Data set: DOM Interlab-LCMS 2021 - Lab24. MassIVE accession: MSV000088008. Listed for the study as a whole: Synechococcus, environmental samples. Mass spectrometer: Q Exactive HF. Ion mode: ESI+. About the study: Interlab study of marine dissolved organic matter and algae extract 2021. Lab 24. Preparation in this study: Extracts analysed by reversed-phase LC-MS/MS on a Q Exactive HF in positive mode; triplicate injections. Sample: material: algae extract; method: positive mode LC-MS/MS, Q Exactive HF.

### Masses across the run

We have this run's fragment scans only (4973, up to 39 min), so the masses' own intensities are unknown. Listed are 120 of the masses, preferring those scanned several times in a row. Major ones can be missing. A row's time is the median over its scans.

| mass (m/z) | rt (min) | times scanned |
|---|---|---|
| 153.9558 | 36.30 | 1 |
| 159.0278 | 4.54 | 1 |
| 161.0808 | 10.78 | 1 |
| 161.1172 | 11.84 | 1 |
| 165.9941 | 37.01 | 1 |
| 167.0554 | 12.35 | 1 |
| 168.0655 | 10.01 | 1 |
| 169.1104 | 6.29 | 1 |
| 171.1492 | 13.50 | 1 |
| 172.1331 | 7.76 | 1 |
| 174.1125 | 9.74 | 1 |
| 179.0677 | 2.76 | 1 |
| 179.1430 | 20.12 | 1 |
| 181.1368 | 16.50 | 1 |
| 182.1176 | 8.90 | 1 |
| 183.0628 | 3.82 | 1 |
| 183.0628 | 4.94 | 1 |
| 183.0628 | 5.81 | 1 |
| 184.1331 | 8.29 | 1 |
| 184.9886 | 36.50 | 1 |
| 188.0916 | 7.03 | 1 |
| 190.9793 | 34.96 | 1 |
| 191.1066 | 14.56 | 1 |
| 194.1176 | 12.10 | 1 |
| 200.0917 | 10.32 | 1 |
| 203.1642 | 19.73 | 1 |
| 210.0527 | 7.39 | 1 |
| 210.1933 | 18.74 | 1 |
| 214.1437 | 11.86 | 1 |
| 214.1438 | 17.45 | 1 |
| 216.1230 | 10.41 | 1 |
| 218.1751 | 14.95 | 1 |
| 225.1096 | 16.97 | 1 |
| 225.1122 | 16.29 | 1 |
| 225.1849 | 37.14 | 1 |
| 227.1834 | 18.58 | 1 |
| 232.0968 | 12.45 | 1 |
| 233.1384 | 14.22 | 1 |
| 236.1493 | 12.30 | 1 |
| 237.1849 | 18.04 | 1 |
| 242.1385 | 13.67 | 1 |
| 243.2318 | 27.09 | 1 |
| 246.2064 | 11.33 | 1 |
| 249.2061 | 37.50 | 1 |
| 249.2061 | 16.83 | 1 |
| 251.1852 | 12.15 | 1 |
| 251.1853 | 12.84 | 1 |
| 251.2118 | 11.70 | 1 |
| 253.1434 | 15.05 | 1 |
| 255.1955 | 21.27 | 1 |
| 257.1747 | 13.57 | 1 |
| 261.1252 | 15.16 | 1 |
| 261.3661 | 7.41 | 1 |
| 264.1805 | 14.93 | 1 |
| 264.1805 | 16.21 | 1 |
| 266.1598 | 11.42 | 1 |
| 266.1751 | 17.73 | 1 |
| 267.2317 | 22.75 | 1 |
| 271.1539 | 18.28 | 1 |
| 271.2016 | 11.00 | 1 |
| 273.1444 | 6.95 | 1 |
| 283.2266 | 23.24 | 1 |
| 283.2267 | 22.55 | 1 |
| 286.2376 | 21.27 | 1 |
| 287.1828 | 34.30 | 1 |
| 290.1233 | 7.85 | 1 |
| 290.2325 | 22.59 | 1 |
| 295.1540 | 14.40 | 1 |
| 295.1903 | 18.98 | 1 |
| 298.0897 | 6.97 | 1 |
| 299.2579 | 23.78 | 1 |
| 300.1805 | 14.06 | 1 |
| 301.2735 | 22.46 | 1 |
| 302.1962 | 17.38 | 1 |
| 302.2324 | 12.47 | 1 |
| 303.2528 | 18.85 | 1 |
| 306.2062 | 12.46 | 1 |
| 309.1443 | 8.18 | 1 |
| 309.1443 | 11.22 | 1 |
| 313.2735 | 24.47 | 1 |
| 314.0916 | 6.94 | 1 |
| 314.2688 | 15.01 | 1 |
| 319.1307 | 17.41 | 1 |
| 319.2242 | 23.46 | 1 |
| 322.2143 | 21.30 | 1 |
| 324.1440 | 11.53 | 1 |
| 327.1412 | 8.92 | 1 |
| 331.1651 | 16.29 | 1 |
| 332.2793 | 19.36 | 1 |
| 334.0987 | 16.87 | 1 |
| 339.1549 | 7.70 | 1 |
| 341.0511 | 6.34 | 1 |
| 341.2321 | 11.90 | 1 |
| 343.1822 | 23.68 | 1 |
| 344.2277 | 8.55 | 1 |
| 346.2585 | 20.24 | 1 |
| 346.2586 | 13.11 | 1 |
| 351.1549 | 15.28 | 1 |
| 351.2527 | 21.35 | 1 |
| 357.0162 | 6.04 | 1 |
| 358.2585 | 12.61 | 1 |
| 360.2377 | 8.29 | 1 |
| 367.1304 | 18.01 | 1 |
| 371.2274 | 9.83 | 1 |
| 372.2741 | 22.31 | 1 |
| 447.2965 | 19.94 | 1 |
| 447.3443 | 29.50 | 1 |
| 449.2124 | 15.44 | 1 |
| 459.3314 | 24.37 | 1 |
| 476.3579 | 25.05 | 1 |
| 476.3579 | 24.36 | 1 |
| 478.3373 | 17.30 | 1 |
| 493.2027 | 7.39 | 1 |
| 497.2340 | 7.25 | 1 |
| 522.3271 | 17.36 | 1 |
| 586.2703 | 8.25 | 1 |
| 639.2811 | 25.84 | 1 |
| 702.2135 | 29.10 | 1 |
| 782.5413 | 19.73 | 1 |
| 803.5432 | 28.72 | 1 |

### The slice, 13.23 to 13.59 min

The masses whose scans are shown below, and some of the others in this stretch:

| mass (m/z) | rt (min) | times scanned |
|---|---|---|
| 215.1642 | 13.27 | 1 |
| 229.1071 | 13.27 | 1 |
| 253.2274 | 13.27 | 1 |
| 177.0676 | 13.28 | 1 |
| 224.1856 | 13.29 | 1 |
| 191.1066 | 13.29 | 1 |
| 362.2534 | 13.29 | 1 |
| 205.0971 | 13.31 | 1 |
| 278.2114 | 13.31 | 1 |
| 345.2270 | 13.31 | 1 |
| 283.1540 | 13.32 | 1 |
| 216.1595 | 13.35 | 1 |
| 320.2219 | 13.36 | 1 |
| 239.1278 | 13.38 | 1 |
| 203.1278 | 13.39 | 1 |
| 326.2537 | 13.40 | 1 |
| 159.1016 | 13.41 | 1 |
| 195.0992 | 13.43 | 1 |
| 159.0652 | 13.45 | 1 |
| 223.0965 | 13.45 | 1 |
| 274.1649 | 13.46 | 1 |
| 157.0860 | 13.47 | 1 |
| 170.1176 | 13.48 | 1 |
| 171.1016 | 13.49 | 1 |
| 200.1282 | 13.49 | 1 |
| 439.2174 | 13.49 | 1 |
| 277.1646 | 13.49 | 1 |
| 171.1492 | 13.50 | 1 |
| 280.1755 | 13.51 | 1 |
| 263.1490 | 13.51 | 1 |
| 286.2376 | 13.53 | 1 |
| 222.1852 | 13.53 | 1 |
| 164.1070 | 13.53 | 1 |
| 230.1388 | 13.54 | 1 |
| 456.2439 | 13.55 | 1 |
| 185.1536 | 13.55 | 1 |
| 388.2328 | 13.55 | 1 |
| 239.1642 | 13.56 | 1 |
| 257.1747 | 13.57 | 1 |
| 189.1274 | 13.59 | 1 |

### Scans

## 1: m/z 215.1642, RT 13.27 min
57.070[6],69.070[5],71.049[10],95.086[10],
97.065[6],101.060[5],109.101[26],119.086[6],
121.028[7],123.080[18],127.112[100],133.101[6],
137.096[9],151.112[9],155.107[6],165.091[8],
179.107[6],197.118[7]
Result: Assigned ions: 151.112 C10H15O+, 137.096 C9H13O+, 127.112 C8H15O+, 109.101 C8H13+, 95.086 C7H11+, 71.049 C4H7O+. Likely formula C12H22O3 ([M+H]+, ion C12H23O3+). Estimated probability 0.90.

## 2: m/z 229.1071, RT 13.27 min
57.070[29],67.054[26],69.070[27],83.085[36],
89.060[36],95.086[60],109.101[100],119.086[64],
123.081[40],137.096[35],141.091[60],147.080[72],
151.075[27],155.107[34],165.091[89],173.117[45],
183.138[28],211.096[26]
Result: Fragment formulas: 165.091 C10H13O2+, 147.080 C10H11O+, 119.086 C9H11+, 109.101 C8H13+. Likely formula C11H16O5 ([M+H]+, ion C11H17O5+). Estimated probability 0.94.

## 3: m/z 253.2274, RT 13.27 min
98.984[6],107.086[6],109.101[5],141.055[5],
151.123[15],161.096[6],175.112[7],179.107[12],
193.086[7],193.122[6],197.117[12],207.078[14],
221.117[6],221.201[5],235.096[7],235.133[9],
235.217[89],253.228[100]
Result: Fragments: 235.217 C15H27N2+, 221.201 C14H25N2+, 151.123 C9H15N2+, 109.101 C8H13+, 107.086 C8H11+. Best ion formula, uncertain: C15H29N2O+. Estimated probability 0.65.

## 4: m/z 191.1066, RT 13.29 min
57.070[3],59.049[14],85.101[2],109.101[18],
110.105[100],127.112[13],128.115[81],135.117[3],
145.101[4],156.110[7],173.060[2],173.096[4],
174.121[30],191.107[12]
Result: The ion is C12H15O2+. This ion alone may not settle the call. Much of the strong signal is not assigned to this ion.

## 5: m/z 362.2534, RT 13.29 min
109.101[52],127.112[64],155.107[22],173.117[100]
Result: Best ion formula, uncertain: C18H36NO6+. Estimated probability 0.57.

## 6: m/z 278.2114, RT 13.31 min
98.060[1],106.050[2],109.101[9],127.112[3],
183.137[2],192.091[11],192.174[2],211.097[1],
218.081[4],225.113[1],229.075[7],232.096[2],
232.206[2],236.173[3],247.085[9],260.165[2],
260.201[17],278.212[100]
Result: Peaks explained: 260.201 C17H26NO+, 232.206 C16H26N+, 127.112 C8H15O+, 109.101 C8H13+. The ion is C17H28NO2+.

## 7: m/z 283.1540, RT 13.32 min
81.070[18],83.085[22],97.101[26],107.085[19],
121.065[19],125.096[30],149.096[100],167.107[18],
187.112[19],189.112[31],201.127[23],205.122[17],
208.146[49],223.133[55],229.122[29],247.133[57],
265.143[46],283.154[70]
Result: Fragment formulas: 265.143 C15H21O4+, 247.133 C15H19O3+, 223.133 C13H19O3+, 189.112 C9H17O4+, 149.096 C10H13O+, 125.096 C8H13O+. The ion is C15H23O5+. Estimated probability 1.00.

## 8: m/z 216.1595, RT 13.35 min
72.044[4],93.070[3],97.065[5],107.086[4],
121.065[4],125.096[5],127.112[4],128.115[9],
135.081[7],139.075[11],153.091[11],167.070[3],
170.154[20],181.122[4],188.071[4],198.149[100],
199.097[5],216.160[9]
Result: Assigned ions: 198.149 C11H20NO2+, 170.154 C10H20NO+, 153.091 C9H13O2+, 139.075 C8H11O2+, 135.081 C9H11O+, 125.096 C8H13O+. Likely formula C11H21NO3 ([M+H]+, ion C11H22NO3+). Estimated probability 0.76.
Possible structures for C11H21NO3 [M+H]+ (probability): CN(C)C(=O)CCCCCCCC(=O)O (in silico) (19%); not listed (81%)

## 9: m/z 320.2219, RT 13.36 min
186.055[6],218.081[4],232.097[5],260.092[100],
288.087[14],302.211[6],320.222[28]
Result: Best ion formula, uncertain: C19H30NO3+. A better scan would help confirm this. Much of the strong signal is not assigned to this ion.

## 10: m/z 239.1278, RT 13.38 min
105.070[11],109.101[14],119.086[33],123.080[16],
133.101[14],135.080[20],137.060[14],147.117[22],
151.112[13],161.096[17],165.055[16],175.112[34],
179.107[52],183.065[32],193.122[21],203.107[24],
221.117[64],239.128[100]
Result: Assigned product ions: 221.117 C13H17O3+, 179.107 C11H15O2+, 175.112 C12H15O+. The ion is C13H19O4+. Estimated probability 1.00.

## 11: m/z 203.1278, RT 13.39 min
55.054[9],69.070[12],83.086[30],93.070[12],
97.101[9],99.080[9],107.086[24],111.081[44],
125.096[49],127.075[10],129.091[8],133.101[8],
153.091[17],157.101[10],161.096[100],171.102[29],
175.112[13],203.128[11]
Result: Assigned product ions: 125.096 C8H13O+, 111.081 C7H11O+. Likely formula C10H18O4 ([M+H]+, ion C10H19O4+). Estimated probability 0.85.

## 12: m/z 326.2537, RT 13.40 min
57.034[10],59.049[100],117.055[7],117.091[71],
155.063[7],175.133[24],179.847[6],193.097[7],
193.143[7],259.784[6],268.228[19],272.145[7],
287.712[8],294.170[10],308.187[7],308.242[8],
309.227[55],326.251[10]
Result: Peaks explained: 309.227 C15H33O6+, 175.133 C9H19O3+, 117.091 C6H13O2+, 59.049 C3H7O+. [M+NH4]+ of C15H32O6; best candidate, uncertain: PPG (5), CC(O)COC(C)COC(C)COC(C)COC(C)CO. Estimated probability 0.68. Class: Organooxygen compounds.
Possible structures for C15H32O6 [M+NH4]+ (probability): PPG (5), CC(O)COC(C)COC(C)COC(C)COC(C)CO (68%); OCCCOCCCOCCCOCCCOCCCO (9%); CC(O)COCC(C)OC(C)COCC(C)OC(C)CO (3%); not listed (20%)

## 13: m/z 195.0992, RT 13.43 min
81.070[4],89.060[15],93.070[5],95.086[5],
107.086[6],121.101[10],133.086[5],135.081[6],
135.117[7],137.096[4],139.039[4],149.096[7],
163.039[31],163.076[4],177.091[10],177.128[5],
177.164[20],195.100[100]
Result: The ion is C9H16NaO3+. This ion alone may not settle the call.

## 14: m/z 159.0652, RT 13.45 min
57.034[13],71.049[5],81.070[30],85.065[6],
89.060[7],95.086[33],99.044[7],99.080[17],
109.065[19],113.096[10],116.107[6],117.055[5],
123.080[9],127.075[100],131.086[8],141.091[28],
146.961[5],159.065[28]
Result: Fragment formulas: 117.055 C5H9O3+, 99.044 C5H7O2+, 89.060 C4H9O2+, 85.065 C5H9O+, 81.070 C6H9+, 57.034 C3H5O+. Likely formula C7H10O4 ([M+H]+, ion C7H11O4+).

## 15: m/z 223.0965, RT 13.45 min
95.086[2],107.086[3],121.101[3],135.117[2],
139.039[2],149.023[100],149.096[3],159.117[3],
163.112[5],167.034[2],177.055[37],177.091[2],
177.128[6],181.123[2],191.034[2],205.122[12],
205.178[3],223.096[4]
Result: Fragments: 177.055 C10H9O3+, 149.023 C8H5O3+. Tentatively Diethyl phthalate, CCOC(=O)c1ccccc1C(=O)OCC or a related isomer (C12H14O4, [M+H]+). Estimated probability 0.59.
Possible structures for C12H14O4 [M+H]+ (probability): Diethyl phthalate, CCOC(=O)c1ccccc1C(=O)OCC (23%); not listed (77%)

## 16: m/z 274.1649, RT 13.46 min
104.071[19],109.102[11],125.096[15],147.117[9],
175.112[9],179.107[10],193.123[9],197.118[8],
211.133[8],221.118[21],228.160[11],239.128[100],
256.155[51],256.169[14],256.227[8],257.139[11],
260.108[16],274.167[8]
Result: Fragment formulas: 256.155 C13H22NO4+, 239.128 C13H19O4+. The ion is C13H24NO5+. Estimated probability 1.00.

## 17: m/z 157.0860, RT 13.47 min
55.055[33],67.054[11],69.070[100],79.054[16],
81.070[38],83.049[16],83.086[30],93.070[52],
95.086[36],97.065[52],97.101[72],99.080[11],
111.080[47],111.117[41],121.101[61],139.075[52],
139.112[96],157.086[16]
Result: Fragment formulas: 139.075 C8H11O2+, 69.070 C5H9+. Likely formula C8H12O3 ([M+H]+, ion C8H13O3+). Estimated probability 0.76.

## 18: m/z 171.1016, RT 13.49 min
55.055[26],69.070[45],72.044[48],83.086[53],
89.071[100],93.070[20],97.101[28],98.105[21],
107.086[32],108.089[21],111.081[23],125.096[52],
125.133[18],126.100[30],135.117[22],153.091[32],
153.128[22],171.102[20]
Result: The ion is C9H15O3+. A better scan would help confirm this. Estimated probability 0.95.

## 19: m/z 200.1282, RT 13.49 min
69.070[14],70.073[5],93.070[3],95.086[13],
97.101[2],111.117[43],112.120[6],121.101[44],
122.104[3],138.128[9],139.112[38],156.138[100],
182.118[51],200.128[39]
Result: Assigned product ions: 182.118 C10H16NO2+, 156.138 C9H18NO+, 139.112 C9H15O+, 111.117 C8H15+, 95.086 C7H11+, 69.070 C5H9+. The ion is C10H18NO3+. Estimated probability 1.00.

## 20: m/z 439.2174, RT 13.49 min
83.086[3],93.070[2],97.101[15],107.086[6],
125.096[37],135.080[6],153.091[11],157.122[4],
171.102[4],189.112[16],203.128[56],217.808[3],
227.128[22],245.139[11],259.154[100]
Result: Assigned ions: 259.154 C13H23O5+, 203.128 C10H19O4+. Likely formula C19H34O11 ([M+H]+, ion C19H35O11+). Estimated probability 0.99. Class: Glycerolipids.

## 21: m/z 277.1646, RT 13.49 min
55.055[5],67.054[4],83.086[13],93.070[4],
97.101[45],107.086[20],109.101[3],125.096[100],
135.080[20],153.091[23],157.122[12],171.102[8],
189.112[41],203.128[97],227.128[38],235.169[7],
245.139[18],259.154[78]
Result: Assigned ions: 259.154 C13H23O5+, 203.128 C10H19O4+, 125.096 C8H13O+, 97.101 C7H13+. Likely formula C13H24O6 ([M+H]+, ion C13H25O6+). Estimated probability 0.99.
Possible structures for C13H24O6 [M+H]+ (probability): 9-O-(2,3-dihydroxypropyl) 1-O-methyl nonanedioate, COC(=O)CCCCCCCC(=O)OCC(O)CO (in silico) (14%); not listed (86%)

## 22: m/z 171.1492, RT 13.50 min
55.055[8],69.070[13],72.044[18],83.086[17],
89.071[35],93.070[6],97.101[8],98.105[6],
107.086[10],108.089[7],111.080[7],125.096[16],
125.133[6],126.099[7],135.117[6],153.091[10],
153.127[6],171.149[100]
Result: Likely formula C9H18N2O ([M+H]+, ion C9H19N2O+). Estimated probability 0.84.

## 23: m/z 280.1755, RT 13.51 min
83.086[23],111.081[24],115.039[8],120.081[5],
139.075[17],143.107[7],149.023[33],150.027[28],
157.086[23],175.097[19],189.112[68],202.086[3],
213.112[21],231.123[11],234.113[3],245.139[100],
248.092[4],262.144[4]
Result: Assigned ions: 245.139 C12H21O5+, 213.112 C11H17O4+, 189.112 C9H17O4+, 175.097 C8H15O4+, 111.081 C7H11O+, 83.086 C6H11+. Likely formula C12H22O6 ([M+NH4]+, ion C12H26NO6+). Estimated probability 0.99.

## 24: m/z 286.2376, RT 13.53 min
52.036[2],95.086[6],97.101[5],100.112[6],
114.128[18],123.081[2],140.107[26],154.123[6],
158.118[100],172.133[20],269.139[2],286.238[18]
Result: Assigned ions: 172.133 C9H18NO2+, 158.118 C8H16NO2+, 140.107 C8H14NO+. Likely formula C16H31NO3 ([M+H]+, ion C16H32NO3+). Estimated probability 0.73.

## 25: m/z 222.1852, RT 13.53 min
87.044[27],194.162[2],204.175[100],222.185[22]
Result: Likely formula C14H23NO ([M+H]+, ion C14H24NO+). Estimated probability 0.97.

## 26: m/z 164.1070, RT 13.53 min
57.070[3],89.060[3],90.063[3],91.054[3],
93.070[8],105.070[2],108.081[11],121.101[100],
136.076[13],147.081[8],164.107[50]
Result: Assigned ions: 147.081 C10H11O+, 136.076 C8H10NO+, 108.081 C7H10N+, 93.070 C7H9+. The ion is C10H14NO+. Estimated probability 1.00. Class: Benzene and substituted derivatives.

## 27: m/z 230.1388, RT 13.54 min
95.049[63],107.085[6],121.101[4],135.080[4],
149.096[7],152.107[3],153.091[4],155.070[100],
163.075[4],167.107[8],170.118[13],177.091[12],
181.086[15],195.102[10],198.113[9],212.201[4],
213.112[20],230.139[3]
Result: Fragments: 213.112 C11H17O4+, 181.086 C10H13O3+, 155.070 C8H11O3+, 95.049 C6H7O+. The ion is C11H20NO4+. Estimated probability 1.00.

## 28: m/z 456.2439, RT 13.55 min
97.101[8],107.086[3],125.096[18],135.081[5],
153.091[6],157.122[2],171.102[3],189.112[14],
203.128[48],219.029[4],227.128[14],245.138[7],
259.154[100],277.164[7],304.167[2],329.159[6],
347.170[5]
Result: Elutes with scan 20, and the two masses fit one molecule, C19H34O11, as [M+H]+ there and [M+NH4]+ here. The ion is then C19H38NO11+.

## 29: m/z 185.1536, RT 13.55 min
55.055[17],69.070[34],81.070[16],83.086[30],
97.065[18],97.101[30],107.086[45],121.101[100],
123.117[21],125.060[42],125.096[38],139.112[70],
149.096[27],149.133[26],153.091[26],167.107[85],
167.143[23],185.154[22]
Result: Fragment formulas: 139.112 C9H15O+, 107.086 C8H11+. Tentatively delta-Undecalactone, CCCCCCC1CCCC(=O)O1 or a related isomer (C11H20O2, [M+H]+). Estimated probability 0.61.
Possible structures for C11H20O2 [M+H]+ (probability): delta-Undecalactone, CCCCCCC1CCCC(=O)O1 (21%); CCCCCCC1(C)CCC(=O)O1 (4%); not listed (75%)

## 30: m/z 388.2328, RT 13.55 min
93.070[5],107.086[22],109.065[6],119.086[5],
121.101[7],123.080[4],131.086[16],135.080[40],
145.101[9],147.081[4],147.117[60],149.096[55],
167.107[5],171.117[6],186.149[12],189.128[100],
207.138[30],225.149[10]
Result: Likely formula C19H30O7 ([M+NH4]+, ion C19H34NO7+). Estimated probability 0.98.

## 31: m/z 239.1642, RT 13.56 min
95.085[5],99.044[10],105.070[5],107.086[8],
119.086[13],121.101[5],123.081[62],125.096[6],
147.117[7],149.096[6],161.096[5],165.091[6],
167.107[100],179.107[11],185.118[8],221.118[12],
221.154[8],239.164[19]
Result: Assigned ions: 179.107 C11H15O2+, 167.107 C10H15O2+, 123.081 C8H11O+, 119.086 C9H11+, 107.086 C8H11+, 99.044 C5H7O2+. The ion is C14H23O3+. Estimated probability 0.99.

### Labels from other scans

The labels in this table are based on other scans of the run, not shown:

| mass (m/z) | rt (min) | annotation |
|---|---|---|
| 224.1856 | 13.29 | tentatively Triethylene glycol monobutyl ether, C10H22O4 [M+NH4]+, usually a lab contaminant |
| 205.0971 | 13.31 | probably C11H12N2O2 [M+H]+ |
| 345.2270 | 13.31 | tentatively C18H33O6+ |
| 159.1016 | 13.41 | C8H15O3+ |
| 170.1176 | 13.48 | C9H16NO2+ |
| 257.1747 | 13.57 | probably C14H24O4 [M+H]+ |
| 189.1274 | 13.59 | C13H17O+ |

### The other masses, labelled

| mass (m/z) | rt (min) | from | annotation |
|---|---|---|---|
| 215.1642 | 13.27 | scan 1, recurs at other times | probably C12H22O3 [M+H]+ (perhaps background, or a peak's tail) |
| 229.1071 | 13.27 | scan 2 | probably C11H16O5 [M+H]+ |
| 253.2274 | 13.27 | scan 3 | tentatively C15H29N2O+ |
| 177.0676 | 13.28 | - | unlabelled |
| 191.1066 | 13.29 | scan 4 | probably C12H15O2+ (the spectrum may be mixed) |
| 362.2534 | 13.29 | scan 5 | tentatively C18H36NO6+ |
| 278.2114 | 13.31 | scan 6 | probably C17H28NO2+ |
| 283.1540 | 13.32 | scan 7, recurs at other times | C15H23O5+ (perhaps background, or a peak's tail) |
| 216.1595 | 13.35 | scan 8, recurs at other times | probably C11H21NO3 [M+H]+ (perhaps background, or a peak's tail) |
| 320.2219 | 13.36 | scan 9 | tentatively C19H30NO3+ (the spectrum may be mixed) |
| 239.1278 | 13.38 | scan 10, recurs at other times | C13H19O4+ (perhaps background, or a peak's tail) |
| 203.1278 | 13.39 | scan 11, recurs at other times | probably C10H18O4 [M+H]+ (perhaps background, or a peak's tail) |
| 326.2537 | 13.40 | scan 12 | tentatively PPG (5), C15H32O6 [M+NH4]+, usually a lab contaminant |
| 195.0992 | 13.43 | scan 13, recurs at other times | probably C9H16NaO3+ (perhaps background, or a peak's tail) |
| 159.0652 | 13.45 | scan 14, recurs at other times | probably C7H10O4 [M+H]+ (perhaps background, or a peak's tail) |
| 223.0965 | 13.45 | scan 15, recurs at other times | tentatively Diethyl phthalate or an isomer, C12H14O4 [M+H]+, usually a lab contaminant (perhaps background, or a peak's tail) |
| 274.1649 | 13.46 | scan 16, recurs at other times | C13H24NO5+ (perhaps background, or a peak's tail) |
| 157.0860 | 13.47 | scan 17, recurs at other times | probably C8H12O3 [M+H]+ (perhaps background, or a peak's tail) |
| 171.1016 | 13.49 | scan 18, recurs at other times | probably C9H15O3+ (perhaps background, or a peak's tail) |
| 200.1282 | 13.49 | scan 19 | C10H18NO3+ |
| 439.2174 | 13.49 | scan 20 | probably C19H34O11 [M+H]+ |
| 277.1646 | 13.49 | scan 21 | probably C13H24O6 [M+H]+ |
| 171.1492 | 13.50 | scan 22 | probably C9H18N2O [M+H]+ |
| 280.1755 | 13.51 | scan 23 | probably C12H22O6 [M+NH4]+ |
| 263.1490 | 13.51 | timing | probably [M+H]+ of the molecule that gives 280.1755 (C12H22O6) |
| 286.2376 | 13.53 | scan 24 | probably C16H31NO3 [M+H]+ |
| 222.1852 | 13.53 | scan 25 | probably C14H23NO [M+H]+ |
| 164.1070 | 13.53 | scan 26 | C10H14NO+ |
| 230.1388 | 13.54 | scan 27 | C11H20NO4+ |
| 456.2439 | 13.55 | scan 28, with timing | probably [M+NH4]+ of the molecule that gives 439.2174 (C19H34O11) |
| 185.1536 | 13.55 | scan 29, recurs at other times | tentatively delta-Undecalactone or an isomer, C11H20O2 [M+H]+ (perhaps background, or a peak's tail) |
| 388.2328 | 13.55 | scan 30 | probably C19H30O7 [M+NH4]+ |
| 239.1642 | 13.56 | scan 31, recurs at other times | C14H23O3+ (perhaps background, or a peak's tail) |

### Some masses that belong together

- At 13.49 min, 2 masses probably come from one molecule, C19H34O11: 439.2174 [M+H]+ and 456.2439 [M+NH4]+.
- At 13.51 min, 2 masses probably come from one molecule, C12H22O6: 280.1755 [M+NH4]+ and 263.1490 [M+H]+.